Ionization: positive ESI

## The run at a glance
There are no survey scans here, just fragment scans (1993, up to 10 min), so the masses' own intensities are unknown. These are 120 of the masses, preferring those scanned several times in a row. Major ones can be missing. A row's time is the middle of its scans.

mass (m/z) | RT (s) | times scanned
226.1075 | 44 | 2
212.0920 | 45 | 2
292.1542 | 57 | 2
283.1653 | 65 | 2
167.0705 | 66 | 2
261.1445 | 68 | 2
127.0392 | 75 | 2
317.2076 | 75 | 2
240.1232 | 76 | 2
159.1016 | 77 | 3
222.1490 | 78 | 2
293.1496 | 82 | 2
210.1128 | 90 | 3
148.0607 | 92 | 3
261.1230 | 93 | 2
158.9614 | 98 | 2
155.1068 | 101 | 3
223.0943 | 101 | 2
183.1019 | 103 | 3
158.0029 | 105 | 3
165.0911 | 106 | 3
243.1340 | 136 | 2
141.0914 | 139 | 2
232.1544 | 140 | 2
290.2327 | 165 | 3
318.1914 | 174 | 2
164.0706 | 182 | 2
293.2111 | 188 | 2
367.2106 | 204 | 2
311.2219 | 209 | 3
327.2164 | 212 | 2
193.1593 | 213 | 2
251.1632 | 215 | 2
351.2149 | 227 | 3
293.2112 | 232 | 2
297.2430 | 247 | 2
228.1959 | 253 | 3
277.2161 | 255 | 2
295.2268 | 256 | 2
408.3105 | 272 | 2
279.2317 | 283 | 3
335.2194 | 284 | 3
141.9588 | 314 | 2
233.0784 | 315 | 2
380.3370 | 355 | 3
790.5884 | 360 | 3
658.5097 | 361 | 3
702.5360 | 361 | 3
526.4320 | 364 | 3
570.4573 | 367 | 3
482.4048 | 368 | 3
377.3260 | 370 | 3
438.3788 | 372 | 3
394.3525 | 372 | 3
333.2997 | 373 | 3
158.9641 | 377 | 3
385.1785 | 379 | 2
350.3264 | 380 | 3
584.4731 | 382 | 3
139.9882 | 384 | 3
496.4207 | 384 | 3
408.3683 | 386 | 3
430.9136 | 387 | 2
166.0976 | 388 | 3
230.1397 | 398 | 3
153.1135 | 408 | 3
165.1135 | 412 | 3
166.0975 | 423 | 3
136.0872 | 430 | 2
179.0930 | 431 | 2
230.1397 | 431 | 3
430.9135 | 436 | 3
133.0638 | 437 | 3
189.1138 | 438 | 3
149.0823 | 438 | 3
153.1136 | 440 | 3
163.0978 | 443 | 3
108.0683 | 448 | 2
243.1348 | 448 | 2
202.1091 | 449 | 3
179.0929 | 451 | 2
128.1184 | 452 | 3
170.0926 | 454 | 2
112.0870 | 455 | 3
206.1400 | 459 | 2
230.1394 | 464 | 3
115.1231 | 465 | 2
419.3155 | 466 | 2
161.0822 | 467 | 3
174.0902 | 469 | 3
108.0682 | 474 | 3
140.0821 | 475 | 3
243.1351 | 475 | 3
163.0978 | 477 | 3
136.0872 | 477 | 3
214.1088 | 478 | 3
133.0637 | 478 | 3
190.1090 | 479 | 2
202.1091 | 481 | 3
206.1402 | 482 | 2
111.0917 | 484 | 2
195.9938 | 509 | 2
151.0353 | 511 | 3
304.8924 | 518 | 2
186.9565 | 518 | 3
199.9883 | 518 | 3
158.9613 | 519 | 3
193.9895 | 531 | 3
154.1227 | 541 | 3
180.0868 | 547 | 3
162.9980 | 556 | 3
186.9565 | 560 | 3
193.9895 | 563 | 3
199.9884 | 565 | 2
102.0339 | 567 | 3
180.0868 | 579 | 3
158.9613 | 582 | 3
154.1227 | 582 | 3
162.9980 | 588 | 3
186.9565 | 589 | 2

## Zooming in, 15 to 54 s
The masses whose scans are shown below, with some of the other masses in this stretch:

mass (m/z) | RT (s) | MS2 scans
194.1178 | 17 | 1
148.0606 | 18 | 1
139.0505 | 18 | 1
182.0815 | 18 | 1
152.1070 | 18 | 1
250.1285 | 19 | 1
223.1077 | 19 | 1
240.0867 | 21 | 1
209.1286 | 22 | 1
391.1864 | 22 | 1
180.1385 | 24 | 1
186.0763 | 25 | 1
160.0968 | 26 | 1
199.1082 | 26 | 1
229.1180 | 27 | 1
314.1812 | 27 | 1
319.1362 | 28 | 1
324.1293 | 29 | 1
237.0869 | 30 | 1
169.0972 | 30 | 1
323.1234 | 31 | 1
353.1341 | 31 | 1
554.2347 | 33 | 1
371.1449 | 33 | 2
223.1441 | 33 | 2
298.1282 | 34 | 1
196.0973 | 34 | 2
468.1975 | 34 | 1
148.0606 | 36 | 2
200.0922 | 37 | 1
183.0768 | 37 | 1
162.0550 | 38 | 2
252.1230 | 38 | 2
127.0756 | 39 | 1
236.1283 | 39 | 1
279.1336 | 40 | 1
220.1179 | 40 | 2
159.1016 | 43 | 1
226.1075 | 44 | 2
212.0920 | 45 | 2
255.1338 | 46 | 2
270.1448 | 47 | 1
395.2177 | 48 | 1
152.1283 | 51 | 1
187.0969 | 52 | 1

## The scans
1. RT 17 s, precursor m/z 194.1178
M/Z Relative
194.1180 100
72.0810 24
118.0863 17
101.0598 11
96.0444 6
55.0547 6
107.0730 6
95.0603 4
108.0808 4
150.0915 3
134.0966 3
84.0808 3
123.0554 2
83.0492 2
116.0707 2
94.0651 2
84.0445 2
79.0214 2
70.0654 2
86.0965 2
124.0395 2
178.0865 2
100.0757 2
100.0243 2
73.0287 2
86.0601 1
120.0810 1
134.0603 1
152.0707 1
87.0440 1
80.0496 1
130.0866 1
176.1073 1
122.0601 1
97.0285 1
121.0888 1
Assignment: Tentative composition C11H16NO2+.
Peak assignments: 55.0547 C4H7+; 70.0654 C4H8N+; 72.0810 C4H10N+; 73.0287 C3H5O2+; 80.0496 C5H6N+; 83.0492 C5H7O+; 84.0445 C4H6NO+; 84.0808 C5H10N+; 86.0601 C4H8NO+; 86.0965 C5H12N+; 87.0440 C4H7O2+; 94.0651 C6H8N+; 96.0444 C5H6NO+ (C6H10O lost); 97.0285 C5H5O2+ (C6H11N lost); 100.0757 C5H10NO+ (C6H6O lost); 101.0598 C5H9O2+ (C6H7N lost); 107.0730 C7H9N+•; 108.0808 C7H10N+ (C4H6O2 lost); 116.0707 C5H10NO2+ (C6H6 lost); 118.0863 C5H12NO2+ (C6H4 lost); 120.0810 C8H10N+ (C3H6O2 lost); 122.0601 C7H8NO+ (C4H8O lost); 124.0395 C6H6NO2+ (C5H10 lost); 130.0866 C6H12NO2+ (C5H4 lost); 134.0603 C8H8NO+ (C3H8O lost); 134.0966 C9H12N+ (C2H4O2 lost); 150.0915 C9H12NO+ (C2H4O lost); 152.0707 C8H10NO2+ (C3H6 lost); 176.1073 C11H14NO+ (H2O lost); 178.0865 C10H12NO2+ (CH4 lost); 194.1180 C11H16NO2+ (precursor)

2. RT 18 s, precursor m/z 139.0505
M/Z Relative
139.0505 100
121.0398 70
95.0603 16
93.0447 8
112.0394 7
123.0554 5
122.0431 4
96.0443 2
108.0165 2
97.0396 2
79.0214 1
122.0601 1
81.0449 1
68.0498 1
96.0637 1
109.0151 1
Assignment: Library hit: Urocanic acid; C6H6N2O2; [M+H]+; O=C(O)C=Cc1c[nH]cn1.
Peak assignments: 93.0447 C5H5N2+ (CH2O2 lost); 95.0603 C5H7N2+ (CO2 lost); 97.0396 C4H5N2O+ (C2H2O lost); 121.0398 C6H5N2O+ (H2O lost); 139.0505 C6H7N2O2+ (precursor)

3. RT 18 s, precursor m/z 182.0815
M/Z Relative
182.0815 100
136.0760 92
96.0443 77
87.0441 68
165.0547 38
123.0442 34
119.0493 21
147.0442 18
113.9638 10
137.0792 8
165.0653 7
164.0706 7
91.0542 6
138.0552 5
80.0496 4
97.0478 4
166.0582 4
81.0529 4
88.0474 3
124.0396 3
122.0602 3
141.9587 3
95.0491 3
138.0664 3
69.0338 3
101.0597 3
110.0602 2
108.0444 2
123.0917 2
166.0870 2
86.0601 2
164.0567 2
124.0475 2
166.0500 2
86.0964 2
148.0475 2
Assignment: The ion is C9H12NO3+.
Peak assignments: 80.0496 C5H6N+; 87.0441 C4H7O2+ (C5H5NO lost); 91.0542 C7H7+ (C2H5NO3 lost); 96.0443 C5H6NO+ (C4H6O2 lost); 119.0493 C8H7O+ (CH5NO2 lost); 123.0442 C7H7O2+ (C2H5NO lost); 136.0760 C8H10NO+ (CH2O2 lost); 138.0552 C7H8NO2+ (C2H4O lost); 147.0442 C9H7O2+ (H2O + NH3 lost); 164.0706 C9H10NO2+ (H2O lost); 165.0547 C9H9O3+ (NH3 lost); 182.0815 C9H12NO3+ (precursor)

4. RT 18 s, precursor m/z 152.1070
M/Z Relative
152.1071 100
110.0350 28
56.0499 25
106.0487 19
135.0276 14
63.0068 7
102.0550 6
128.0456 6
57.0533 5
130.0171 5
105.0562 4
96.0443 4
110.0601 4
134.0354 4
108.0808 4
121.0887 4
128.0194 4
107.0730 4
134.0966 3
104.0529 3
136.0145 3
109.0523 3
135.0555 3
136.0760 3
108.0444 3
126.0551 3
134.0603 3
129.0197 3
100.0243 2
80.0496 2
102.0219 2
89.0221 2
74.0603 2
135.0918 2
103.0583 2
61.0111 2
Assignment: Ion C9H14NO+, likely [M+H]+ of C9H13NO; structure open.

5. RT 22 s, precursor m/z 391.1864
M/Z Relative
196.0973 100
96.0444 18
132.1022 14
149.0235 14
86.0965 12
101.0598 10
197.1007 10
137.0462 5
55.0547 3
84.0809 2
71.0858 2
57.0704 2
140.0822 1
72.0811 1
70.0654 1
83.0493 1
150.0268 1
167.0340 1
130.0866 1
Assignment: Tentative composition C20H27N2O6+.
Peak assignments: 86.0965 C5H12N+; 96.0444 C5H6NO+; 101.0598 C5H9O2+; 132.1022 C6H14NO2+; 149.0235 C8H5O3+; 196.0973 C10H14NO3+

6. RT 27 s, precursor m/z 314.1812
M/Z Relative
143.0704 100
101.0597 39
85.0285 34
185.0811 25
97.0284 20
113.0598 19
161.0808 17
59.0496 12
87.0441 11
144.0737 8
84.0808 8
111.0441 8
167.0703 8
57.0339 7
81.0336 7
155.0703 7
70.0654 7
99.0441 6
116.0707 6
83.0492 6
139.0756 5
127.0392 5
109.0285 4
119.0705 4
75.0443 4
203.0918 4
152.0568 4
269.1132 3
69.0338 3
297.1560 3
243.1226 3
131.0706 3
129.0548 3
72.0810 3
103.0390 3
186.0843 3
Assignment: Tentative composition C12H28NO8+.
Peak assignments: 57.0339 C3H5O+; 59.0496 C3H7O+; 81.0336 C5H5O+; 83.0492 C5H7O+; 85.0285 C4H5O2+; 87.0441 C4H7O2+; 97.0284 C5H5O2+; 99.0441 C5H7O2+; 101.0597 C5H9O2+; 111.0441 C6H7O2+; 113.0598 C6H9O2+; 127.0392 C6H7O3+; 139.0756 C8H11O2+; 143.0704 C7H11O3+; 155.0703 C8H11O3+; 161.0808 C7H13O4+; 167.0703 C9H11O3+; 185.0811 C9H13O4+

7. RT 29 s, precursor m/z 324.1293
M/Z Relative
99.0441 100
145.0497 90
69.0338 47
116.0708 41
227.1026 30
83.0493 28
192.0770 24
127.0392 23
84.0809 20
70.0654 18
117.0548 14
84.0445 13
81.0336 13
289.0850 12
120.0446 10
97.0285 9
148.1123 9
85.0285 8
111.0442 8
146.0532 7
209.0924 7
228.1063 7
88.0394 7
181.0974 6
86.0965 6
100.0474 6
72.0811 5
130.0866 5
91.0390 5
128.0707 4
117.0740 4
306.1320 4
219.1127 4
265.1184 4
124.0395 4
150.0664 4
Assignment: The ion is C12H22NO9+.
Peak assignments: 69.0338 C4H5O+; 81.0336 C5H5O+; 83.0493 C5H7O+; 85.0285 C4H5O2+; 91.0390 C3H7O3+; 97.0285 C5H5O2+; 99.0441 C5H7O2+; 111.0442 C6H7O2+; 117.0548 C5H9O3+; 127.0392 C6H7O3+; 145.0497 C6H9O4+

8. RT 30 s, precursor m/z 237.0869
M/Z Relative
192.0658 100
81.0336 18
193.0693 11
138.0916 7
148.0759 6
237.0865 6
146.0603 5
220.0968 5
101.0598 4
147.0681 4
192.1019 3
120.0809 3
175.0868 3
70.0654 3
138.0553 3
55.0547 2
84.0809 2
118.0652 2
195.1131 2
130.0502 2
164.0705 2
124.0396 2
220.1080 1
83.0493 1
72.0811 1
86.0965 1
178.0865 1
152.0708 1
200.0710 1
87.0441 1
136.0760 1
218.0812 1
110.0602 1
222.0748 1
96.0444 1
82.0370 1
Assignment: The ion is C11H13N2O4+.
Peak assignments: 81.0336 C5H5O+; 101.0598 C5H9O2+; 138.0916 C8H12NO+ (C3HNO3 lost); 146.0603 C9H8NO+ (C2H5NO3 lost); 148.0759 C9H10NO+ (C2H3NO3 lost); 192.0658 C10H10NO3+ (CH3NO lost); 237.0865 C11H13N2O4+ (precursor)

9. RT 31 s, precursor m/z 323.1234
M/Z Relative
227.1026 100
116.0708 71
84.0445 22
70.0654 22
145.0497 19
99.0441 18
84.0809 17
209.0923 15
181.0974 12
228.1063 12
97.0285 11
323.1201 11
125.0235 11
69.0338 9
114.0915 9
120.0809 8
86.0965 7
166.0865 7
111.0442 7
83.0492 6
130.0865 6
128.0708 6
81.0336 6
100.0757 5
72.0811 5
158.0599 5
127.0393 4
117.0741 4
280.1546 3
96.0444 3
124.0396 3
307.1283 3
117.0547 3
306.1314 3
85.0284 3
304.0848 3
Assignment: The ion is best explained as C15H19N2O6+.
Peak assignments: 69.0338 C4H5O+; 70.0654 C4H8N+; 72.0811 C4H10N+; 81.0336 C5H5O+; 83.0492 C5H7O+; 84.0445 C4H6NO+; 84.0809 C5H10N+; 86.0965 C5H12N+; 97.0285 C5H5O2+; 99.0441 C5H7O2+; 100.0757 C5H10NO+; 111.0442 C6H7O2+; 114.0915 C6H12NO+; 116.0708 C5H10NO2+; 120.0809 C8H10N+; 125.0235 C6H5O3+; 127.0393 C6H7O3+; 128.0708 C6H10NO2+; 130.0865 C6H12NO2+; 145.0497 C6H9O4+; 158.0599 C10H8NO+; 166.0865 C9H12NO2+; 181.0974 C9H13N2O2+; 209.0923 C10H13N2O3+; 227.1026 C10H15N2O4+ (C5H4O2 lost)

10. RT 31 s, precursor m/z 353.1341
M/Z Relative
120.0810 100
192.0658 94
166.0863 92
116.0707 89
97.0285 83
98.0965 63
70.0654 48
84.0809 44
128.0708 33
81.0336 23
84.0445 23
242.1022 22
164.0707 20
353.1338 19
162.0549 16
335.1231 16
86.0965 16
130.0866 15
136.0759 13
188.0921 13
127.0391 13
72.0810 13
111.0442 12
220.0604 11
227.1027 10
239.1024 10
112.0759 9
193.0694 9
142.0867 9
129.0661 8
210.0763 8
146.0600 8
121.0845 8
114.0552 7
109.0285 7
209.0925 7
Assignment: Ion C16H21N2O7+, likely [M+H]+ of C16H20N2O7; structure open.
Peak assignments: 70.0654 C4H8N+; 72.0810 C4H10N+; 81.0336 C5H5O+; 84.0445 C4H6NO+; 84.0809 C5H10N+; 86.0965 C5H12N+; 97.0285 C5H5O2+; 98.0965 C6H12N+; 109.0285 C6H5O2+; 111.0442 C6H7O2+; 112.0759 C6H10NO+; 114.0552 C5H8NO2+; 116.0707 C5H10NO2+; 120.0810 C8H10N+; 127.0391 C6H7O3+; 128.0708 C6H10NO2+; 129.0661 C5H9N2O2+; 130.0866 C6H12NO2+; 136.0759 C8H10NO+; 142.0867 C7H12NO2+; 146.0600 C9H8NO+; 162.0549 C9H8NO2+; 164.0707 C9H10NO2+; 166.0863 C9H12NO2+; 188.0921 C8H14NO4+; 192.0658 C10H10NO3+; 209.0925 C10H13N2O3+; 210.0763 C10H12NO4+; 220.0604 C11H10NO4+; 227.1027 C10H15N2O4+; 239.1024 C11H15N2O4+; 242.1022 C11H16NO5+; 335.1231 C16H19N2O6+ (H2O lost); 353.1338 C16H21N2O7+ (precursor)

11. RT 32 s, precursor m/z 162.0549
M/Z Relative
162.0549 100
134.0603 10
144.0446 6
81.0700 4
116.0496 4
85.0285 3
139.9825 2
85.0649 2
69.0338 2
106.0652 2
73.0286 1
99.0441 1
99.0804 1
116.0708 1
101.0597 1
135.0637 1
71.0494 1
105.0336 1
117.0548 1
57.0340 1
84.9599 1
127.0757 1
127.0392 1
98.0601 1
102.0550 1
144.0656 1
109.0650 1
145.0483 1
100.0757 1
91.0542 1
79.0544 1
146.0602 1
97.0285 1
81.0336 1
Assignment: Ion C9H8NO2+, likely [M+H]+ of C9H7NO2; structure open.
Peak assignments: 57.0340 C3H5O+; 69.0338 C4H5O+ (C5H3NO lost); 73.0286 C3H5O2+ (C6H3N lost); 79.0544 C6H7+ (C3HNO2 lost); 81.0336 C5H5O+ (C4H3NO lost); 85.0285 C4H5O2+ (C5H3N lost); 91.0542 C7H7+ (C2HNO2 lost); 97.0285 C5H5O2+ (C4H3N lost); 105.0336 C7H5O+ (C2H3NO lost); 106.0652 C7H8N+ (C2O2 lost); 116.0496 C8H6N+ (CH2O2 lost); 134.0603 C8H8NO+ (CO lost); 144.0446 C9H6NO+ (H2O lost); 162.0549 C9H8NO2+ (precursor)
Chance of each structure for C9H7NO2 [M+H]+: 4,6-Dihydroxyquinoline, O=c1cc[nH]c2ccc(O)cc12 (0.18); Quinoline-4,8-diol, Oc1ccnc2c(O)cccc12 (0.13); 2,8-Quinolinediol, O=c1ccc2cccc(O)c2[nH]1 (0.08); none of these (0.61)

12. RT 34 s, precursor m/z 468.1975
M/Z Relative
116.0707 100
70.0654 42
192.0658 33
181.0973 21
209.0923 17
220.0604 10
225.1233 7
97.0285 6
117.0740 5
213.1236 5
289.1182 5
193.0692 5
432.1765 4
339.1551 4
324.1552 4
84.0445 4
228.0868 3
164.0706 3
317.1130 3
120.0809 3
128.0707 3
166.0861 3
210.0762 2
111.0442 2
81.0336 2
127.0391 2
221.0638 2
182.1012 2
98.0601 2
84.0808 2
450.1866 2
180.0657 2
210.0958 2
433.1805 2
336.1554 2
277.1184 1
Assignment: Tentative composition C21H30N3O9+.
Peak assignments: 70.0654 C4H8N+; 97.0285 C5H5O2+; 116.0707 C5H10NO2+; 181.0973 C9H13N2O2+; 192.0658 C10H10NO3+; 209.0923 C10H13N2O3+; 213.1236 C10H17N2O3+; 220.0604 C11H10NO4+; 225.1233 C11H17N2O3+; 289.1182 C15H17N2O4+; 339.1551 C16H23N2O6+; 432.1765 C21H26N3O7+ (2 H2O lost)

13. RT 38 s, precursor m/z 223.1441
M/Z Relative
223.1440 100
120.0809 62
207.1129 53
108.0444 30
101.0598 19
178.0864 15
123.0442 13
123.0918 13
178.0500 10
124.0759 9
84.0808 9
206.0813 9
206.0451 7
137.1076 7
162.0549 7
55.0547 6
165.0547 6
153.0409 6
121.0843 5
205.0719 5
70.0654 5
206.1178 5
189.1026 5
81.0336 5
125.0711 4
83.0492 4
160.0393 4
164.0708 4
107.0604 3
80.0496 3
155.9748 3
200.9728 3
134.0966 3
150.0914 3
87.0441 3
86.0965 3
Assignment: Tentative composition C12H19N2O2+.
Peak assignments: 55.0547 C4H7+; 70.0654 C4H8N+; 80.0496 C5H6N+; 81.0336 C5H5O+; 83.0492 C5H7O+; 84.0808 C5H10N+; 86.0965 C5H12N+; 87.0441 C4H7O2+; 101.0598 C5H9O2+; 107.0604 C6H7N2+; 108.0444 C6H6NO+; 120.0809 C8H10N+; 123.0442 C7H7O2+; 123.0918 C7H11N2+; 124.0759 C7H10NO+ (C5H9NO lost); 125.0711 C6H9N2O+ (C6H10O lost); 134.0966 C9H12N+ (C3H7NO2 lost); 137.1076 C8H13N2+ (C4H6O2 lost); 150.0914 C9H12NO+ (C3H7NO lost); 164.0708 C9H10NO2+ (C3H9N lost); 178.0864 C10H12NO2+ (C2H7N lost); 189.1026 C11H13N2O+; 206.1178 C12H16NO2+ (NH3 lost); 207.1129 C11H15N2O2+ (CH4 lost); 223.1440 C12H19N2O2+ (precursor)

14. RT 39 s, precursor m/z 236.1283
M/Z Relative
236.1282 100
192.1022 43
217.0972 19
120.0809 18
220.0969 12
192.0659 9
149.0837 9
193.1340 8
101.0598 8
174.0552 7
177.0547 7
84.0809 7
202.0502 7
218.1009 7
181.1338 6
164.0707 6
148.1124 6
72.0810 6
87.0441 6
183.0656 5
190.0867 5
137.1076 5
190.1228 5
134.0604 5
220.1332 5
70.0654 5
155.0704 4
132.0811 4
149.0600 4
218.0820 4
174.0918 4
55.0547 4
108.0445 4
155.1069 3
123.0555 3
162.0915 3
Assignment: Ion C13H18NO3+, likely [M+H]+ of C13H17NO3; structure open.
Peak assignments: 55.0547 C4H7+; 70.0654 C4H8N+; 72.0810 C4H10N+; 84.0809 C5H10N+; 87.0441 C4H7O2+; 101.0598 C5H9O2+; 108.0445 C6H6NO+; 120.0809 C8H10N+; 132.0811 C9H10N+; 134.0604 C8H8NO+; 148.1124 C10H14N+ (C3H4O3 lost); 149.0600 C9H9O2+ (C4H9NO lost); 149.0837 C9H11NO+•; 155.0704 C8H11O3+ (C5H7N lost); 155.1069 C9H15O2+ (C4H3NO lost); 162.0915 C10H12NO+ (C3H6O2 lost); 164.0707 C9H10NO2+ (C4H8O lost); 174.0552 C10H8NO2+; 174.0918 C11H12NO+ (C2H6O2 lost); 177.0547 C10H9O3+ (C3H9N lost); 190.0867 C11H12NO2+ (C2H6O lost); 190.1228 C12H16NO+ (CH2O2 lost); 192.0659 C10H10NO3+ (C3H8 lost); 192.1022 C11H14NO2+ (C2H4O lost); 220.0969 C12H14NO3+ (CH4 lost); 236.1282 C13H18NO3+ (precursor)

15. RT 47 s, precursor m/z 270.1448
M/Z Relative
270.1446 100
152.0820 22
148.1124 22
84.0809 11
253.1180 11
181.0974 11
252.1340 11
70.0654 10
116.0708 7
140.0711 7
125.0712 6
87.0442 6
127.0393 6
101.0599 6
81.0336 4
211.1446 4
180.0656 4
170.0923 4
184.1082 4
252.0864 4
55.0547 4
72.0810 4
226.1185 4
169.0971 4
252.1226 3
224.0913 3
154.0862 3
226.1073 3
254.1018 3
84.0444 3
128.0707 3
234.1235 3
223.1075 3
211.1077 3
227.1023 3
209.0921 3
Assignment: Tentative composition C12H20N3O4+.
Peak assignments: 55.0547 C4H7+; 70.0654 C4H8N+; 72.0810 C4H10N+; 81.0336 C5H5O+; 84.0444 C4H6NO+; 84.0809 C5H10N+; 87.0442 C4H7O2+; 101.0599 C5H9O2+; 116.0708 C5H10NO2+; 125.0712 C6H9N2O+; 127.0393 C6H7O3+; 128.0707 C6H10NO2+; 140.0711 C7H10NO2+; 148.1124 C10H14N+; 152.0820 C7H10N3O+; 169.0971 C8H13N2O2+; 170.0923 C7H12N3O2+; 180.0656 C9H10NO3+ (C3H10N2O lost); 181.0974 C9H13N2O2+ (C3H7NO2 lost); 184.1082 C8H14N3O2+ (C4H6O2 lost); 209.0921 C10H13N2O3+ (C2H7NO lost); 211.1077 C10H15N2O3+ (C2H5NO lost); 211.1446 C11H19N2O2+ (CHNO2 lost); 223.1075 C11H15N2O3+ (CH5NO lost); 224.0913 C11H14NO4+ (CH6N2 lost); 226.1073 C11H16NO4+ (CH4N2 lost); 226.1185 C10H16N3O3+ (C2H4O lost); 227.1023 C10H15N2O4+ (C2H5N lost); 234.1235 C12H16N3O2+ (2 H2O lost); 252.1340 C12H18N3O3+ (H2O lost); 253.1180 C12H17N2O4+ (NH3 lost); 270.1446 C12H20N3O4+ (precursor)

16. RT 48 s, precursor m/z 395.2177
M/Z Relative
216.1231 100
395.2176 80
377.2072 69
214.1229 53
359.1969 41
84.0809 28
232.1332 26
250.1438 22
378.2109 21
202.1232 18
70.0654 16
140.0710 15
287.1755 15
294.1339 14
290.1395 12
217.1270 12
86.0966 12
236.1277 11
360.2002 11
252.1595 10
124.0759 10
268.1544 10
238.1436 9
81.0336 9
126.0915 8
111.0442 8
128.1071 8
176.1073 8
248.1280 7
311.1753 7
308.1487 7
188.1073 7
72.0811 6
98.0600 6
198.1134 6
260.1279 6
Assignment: Ion C20H31N2O6+, likely [M+H]+ of C20H30N2O6; structure open.
Peak assignments: 70.0654 C4H8N+; 72.0811 C4H10N+; 81.0336 C5H5O+; 84.0809 C5H10N+; 86.0966 C5H12N+; 98.0600 C5H8NO+; 111.0442 C6H7O2+; 124.0759 C7H10NO+; 126.0915 C7H12NO+; 128.1071 C7H14NO+; 140.0710 C7H10NO2+; 176.1073 C11H14NO+; 188.1073 C12H14NO+; 198.1134 C10H16NO3+; 202.1232 C13H16NO+; 214.1229 C14H16NO+; 216.1231 C10H18NO4+; 232.1332 C14H18NO2+; 236.1277 C13H18NO3+; 238.1436 C13H20NO3+; 248.1280 C14H18NO3+; 250.1438 C14H20NO3+; 252.1595 C14H22NO3+; 260.1279 C15H18NO3+; 268.1544 C14H22NO4+; 287.1755 C17H23N2O2+; 290.1395 C16H20NO4+; 294.1339 C15H20NO5+; 308.1487 C16H22NO5+ (C4H9NO lost); 311.1753 C19H23N2O2+; 359.1969 C20H27N2O4+ (2 H2O lost); 377.2072 C20H29N2O5+ (H2O lost); 395.2176 C20H31N2O6+ (precursor)

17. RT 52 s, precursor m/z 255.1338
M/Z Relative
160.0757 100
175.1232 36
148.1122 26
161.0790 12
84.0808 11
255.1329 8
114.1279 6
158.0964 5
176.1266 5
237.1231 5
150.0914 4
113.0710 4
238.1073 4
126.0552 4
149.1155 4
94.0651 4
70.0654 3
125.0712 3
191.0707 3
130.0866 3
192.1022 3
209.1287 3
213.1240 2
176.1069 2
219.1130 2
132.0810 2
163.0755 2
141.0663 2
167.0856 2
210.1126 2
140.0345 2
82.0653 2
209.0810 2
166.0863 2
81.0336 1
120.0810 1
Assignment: [M+H]+ of C12H18N2O4; a weak lead is pyrraline, NC(CCCCn1c(C=O)ccc1CO)C(=O)O or something close to it.
Peak assignments: 84.0808 C5H10N+; 113.0710 C5H9N2O+; 114.1279 C7H16N+; 148.1122 C10H14N+; 150.0914 C9H12NO+; 158.0964 C11H12N+; 160.0757 C10H10NO+; 175.1232 C11H15N2+ (CH4O4 lost); 237.1231 C12H17N2O3+ (H2O lost); 255.1329 C12H19N2O4+ (precursor)
Chance of each structure for C12H18N2O4 [M+H]+: pyrraline, NC(CCCCn1c(C=O)ccc1CO)C(=O)O (0.31); CCCCC(N)(C(=O)O)n1c(C=O)ccc1CO (0.12); none of these (0.57)

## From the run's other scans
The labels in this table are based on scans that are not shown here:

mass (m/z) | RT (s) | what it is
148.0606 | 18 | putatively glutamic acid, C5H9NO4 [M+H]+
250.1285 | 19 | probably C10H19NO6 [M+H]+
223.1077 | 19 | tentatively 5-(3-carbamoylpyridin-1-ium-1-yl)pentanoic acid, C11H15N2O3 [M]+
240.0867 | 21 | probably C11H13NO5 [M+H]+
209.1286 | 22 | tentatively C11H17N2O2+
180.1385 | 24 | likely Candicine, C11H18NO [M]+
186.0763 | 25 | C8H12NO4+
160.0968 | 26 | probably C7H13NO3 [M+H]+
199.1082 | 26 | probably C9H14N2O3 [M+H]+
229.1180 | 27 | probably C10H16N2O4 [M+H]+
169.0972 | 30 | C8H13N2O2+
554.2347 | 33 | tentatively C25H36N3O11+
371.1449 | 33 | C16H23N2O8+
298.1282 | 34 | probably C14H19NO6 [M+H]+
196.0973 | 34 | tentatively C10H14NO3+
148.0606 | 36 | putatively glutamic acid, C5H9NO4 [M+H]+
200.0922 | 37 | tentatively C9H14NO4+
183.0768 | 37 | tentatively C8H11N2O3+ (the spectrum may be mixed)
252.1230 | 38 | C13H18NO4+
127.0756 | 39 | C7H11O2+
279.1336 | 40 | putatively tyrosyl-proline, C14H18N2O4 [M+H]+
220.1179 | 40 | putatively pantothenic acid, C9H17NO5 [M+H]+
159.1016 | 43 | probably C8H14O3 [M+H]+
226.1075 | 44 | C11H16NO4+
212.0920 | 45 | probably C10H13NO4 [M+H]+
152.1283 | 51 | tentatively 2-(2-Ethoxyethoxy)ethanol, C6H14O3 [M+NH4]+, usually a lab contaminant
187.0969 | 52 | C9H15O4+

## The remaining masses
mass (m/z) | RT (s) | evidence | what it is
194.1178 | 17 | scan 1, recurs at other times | tentatively C11H16NO2+ (perhaps background, or a peak's tail)
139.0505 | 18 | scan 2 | putatively Urocanic acid, C6H6N2O2 [M+H]+
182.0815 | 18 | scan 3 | C9H12NO3+
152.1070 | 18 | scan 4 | probably C9H13NO [M+H]+
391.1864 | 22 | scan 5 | tentatively C20H27N2O6+
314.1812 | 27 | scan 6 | tentatively C12H28NO8+
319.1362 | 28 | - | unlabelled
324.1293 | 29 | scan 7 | C12H22NO9+
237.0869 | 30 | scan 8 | C11H13N2O4+
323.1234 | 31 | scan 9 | C15H19N2O6+
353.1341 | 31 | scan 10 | probably C16H20N2O7 [M+H]+
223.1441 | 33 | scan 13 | tentatively C12H19N2O2+
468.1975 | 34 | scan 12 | tentatively C21H30N3O9+
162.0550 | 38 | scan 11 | probably C9H7NO2 [M+H]+
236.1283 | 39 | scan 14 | probably C13H17NO3 [M+H]+
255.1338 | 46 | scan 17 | tentatively pyrraline or an isomer, C12H18N2O4 [M+H]+
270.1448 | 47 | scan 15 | tentatively C12H20N3O4+
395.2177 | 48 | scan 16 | probably C20H30N2O6 [M+H]+